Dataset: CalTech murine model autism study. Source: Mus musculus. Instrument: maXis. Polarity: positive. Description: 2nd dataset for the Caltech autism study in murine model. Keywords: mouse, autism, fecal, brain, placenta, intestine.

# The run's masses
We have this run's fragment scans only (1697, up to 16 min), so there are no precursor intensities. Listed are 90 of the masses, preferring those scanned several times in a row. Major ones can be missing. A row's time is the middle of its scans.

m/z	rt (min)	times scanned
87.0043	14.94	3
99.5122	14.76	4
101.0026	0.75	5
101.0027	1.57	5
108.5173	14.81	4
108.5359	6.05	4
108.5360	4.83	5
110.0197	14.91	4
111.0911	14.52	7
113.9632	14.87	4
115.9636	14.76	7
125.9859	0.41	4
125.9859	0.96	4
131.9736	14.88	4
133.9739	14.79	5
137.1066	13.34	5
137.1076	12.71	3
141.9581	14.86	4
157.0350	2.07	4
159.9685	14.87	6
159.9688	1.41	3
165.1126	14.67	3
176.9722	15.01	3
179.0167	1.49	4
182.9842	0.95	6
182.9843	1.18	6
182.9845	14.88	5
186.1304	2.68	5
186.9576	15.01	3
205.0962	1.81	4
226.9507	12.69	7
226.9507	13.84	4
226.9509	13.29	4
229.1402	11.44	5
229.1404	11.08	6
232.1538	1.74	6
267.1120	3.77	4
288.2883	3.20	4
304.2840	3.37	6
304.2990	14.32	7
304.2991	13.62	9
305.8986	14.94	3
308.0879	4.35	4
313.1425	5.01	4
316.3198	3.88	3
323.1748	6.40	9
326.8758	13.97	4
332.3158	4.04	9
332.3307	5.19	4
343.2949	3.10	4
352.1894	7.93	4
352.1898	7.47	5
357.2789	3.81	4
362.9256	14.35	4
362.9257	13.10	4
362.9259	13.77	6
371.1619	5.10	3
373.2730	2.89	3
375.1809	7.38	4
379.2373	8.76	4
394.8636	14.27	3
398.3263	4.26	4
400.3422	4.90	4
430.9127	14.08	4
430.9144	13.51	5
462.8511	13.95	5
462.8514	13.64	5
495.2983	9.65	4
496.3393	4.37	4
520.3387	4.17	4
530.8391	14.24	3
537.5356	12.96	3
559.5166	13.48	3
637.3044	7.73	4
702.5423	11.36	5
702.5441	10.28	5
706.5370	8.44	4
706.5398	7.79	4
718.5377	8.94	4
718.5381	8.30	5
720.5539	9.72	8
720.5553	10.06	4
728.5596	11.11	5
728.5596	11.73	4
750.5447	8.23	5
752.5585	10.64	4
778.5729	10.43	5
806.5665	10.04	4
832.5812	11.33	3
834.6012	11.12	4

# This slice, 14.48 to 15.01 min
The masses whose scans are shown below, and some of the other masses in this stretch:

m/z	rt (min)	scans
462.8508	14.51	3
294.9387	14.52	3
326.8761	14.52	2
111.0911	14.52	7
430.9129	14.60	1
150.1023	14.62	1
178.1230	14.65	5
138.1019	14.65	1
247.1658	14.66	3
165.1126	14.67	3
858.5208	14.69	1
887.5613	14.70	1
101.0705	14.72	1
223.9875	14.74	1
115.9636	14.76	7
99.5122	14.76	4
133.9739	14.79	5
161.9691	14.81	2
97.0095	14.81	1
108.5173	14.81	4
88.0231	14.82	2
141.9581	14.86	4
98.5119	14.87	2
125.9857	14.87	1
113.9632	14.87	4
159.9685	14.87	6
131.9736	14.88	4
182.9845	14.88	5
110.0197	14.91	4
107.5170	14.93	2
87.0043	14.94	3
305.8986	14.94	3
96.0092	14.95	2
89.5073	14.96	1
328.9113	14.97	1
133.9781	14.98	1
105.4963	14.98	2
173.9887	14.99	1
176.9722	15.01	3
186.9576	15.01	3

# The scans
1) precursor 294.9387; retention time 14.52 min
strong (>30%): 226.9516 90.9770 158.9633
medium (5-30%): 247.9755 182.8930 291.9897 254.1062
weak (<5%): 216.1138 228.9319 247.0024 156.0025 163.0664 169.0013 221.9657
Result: Reads as salt cluster ion.

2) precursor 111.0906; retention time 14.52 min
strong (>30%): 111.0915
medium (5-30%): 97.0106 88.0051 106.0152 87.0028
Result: Tentative composition C6H11N2+. A better scan would help confirm this.

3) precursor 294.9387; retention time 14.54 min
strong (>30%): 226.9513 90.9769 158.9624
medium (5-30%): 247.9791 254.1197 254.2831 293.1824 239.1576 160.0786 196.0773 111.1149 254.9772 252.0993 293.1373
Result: Reads as salt cluster ion.

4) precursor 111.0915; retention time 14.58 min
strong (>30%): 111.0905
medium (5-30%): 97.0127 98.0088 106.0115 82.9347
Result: Tentative composition C6H11N2+.

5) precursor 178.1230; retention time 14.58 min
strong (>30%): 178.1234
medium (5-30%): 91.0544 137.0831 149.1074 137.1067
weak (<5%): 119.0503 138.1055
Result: Likely formula C11H15NO ([M+H]+, ion C11H16NO+).

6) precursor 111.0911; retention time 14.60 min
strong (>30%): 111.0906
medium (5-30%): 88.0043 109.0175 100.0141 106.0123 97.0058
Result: Tentative composition C6H11N2+. A better scan would help confirm this.

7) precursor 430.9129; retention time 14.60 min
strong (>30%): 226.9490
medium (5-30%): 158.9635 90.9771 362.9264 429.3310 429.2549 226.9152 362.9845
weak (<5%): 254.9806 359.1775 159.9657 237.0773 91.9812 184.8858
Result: Reads as salt cluster ion.

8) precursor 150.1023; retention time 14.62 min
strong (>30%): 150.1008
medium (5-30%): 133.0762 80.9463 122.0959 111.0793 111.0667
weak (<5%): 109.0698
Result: Likely formula C8H11N3 ([M+H]+, ion C8H12N3+).
Candidates for C8H11N3 [M+H]+, with the chance of each:
0.09 1,2,3,4-tetrahydro-1,5-naphthyridin-2-amine, NC1CCc2ncccc2N1
0.04 1,5,6,8a-tetrahydro-1,6-naphthyridin-5-amine, NC1NC=CC2NC=CC=C12
0.04 2-methyl-6,7-dihydro-5H-cyclopenta[d]pyrimidin-5-amine, Cc1ncc2c(n1)CCC2N
0.83 something else
Fragment ions:
m/z 150.1008 C8H12N3+ (precursor)
m/z 133.0762 C8H9N2+ loss of NH3

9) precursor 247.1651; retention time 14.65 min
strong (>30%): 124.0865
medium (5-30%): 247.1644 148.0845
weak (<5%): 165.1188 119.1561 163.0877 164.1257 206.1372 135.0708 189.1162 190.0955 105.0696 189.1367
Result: Tentative composition C12H19N6+. A better scan would help confirm this.
Fragment ions:
m/z 247.1644 C12H19N6+ (precursor)
m/z 124.0865 C6H10N3+

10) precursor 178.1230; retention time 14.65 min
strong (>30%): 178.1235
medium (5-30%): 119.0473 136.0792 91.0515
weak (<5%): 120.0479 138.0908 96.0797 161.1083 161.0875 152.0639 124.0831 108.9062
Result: Likely formula C11H15NO ([M+H]+, ion C11H16NO+).

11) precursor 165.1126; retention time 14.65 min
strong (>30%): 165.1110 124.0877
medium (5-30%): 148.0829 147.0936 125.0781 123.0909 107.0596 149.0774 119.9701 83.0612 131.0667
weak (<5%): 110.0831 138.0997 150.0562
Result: No confident formula. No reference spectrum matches.

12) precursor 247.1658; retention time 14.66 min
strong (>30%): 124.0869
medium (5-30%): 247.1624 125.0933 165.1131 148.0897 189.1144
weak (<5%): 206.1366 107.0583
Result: Tentative composition C12H19N6+.
Fragment ions:
m/z 189.1144 C10H13N4+ loss of C2H6N2
m/z 165.1131 C8H13N4+ loss of C4H6N2
m/z 124.0869 C6H10N3+

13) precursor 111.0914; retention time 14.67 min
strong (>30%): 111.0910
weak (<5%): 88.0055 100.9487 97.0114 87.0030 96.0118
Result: Tentative composition C6H11N2+.

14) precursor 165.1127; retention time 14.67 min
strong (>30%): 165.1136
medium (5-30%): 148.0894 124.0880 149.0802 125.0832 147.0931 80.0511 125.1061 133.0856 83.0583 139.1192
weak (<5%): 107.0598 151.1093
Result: Ion formula C8H13N4+; adduct and structure open. A better scan would help confirm this.

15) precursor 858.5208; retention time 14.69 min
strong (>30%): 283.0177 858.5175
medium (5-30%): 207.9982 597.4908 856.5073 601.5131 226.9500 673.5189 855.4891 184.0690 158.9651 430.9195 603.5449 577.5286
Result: Tentatively the lipid PS 40:6 (C46H78NO10P, [M+Na]+). A better scan would help confirm this.
Fragment ions:
m/z 858.5175 C46H78NNaO10P+ (precursor)
m/z 597.4908 C39H65O4+
m/z 283.0177 C6H13NaO9P+
m/z 207.9982 C3H8NNaO6P+

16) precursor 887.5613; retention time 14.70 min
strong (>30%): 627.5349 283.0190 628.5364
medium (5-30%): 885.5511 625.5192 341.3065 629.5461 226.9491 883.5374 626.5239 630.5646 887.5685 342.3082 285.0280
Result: Tentatively the lipid PI 38:4 (C47H83O13P, [M+H]+). A better scan would help confirm this.
Fragment ions:
m/z 887.5685 C47H84O13P+ (precursor)
m/z 627.5349 C41H71O4+
m/z 341.3065 C21H41O3+
m/z 283.0190 C8H12O9P+

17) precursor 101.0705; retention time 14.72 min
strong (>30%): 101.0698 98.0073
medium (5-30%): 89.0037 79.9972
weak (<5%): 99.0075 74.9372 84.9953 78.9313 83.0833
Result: Tentative composition C4H9N2O+. A better scan would help confirm this.

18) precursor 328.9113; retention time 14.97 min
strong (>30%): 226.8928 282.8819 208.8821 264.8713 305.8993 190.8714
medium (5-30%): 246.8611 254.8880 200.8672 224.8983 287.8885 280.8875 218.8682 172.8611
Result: Reads as inorganic or metal-containing ion.

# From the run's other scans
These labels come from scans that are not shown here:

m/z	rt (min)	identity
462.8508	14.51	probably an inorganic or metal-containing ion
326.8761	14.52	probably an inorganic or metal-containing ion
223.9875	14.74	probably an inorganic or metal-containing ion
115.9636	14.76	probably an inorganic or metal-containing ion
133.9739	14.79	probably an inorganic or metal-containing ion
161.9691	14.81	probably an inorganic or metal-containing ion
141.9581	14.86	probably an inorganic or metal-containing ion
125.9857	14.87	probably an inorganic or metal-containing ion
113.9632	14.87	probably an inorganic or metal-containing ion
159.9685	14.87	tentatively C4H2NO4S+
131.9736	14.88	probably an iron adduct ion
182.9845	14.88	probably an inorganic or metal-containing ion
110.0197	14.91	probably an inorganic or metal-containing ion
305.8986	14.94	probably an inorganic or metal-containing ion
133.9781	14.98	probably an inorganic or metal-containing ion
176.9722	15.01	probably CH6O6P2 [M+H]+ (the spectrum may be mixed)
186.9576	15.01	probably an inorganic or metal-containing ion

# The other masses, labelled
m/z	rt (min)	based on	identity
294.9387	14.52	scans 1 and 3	probably a salt cluster ion
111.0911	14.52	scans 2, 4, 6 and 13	tentatively C6H11N2+
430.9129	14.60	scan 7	probably a salt cluster ion
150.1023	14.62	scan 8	probably C8H11N3 [M+H]+
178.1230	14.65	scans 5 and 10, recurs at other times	probably C11H15NO [M+H]+ (perhaps background, or a peak's tail)
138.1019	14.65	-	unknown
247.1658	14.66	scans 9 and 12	tentatively C12H19N6+
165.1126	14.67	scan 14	probably C8H13N4+
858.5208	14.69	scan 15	tentatively PS 40:6, C46H78NO10P [M+Na]+
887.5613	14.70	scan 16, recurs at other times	tentatively PI 38:4, C47H83O13P [M+H]+ (perhaps background, or a peak's tail)
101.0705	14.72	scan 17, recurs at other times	tentatively C4H9N2O+ (perhaps background, or a peak's tail)
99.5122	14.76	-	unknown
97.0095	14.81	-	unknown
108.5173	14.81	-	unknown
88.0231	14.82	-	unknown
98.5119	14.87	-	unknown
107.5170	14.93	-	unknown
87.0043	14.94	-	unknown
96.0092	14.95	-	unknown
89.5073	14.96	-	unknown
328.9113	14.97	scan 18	probably an inorganic or metal-containing ion
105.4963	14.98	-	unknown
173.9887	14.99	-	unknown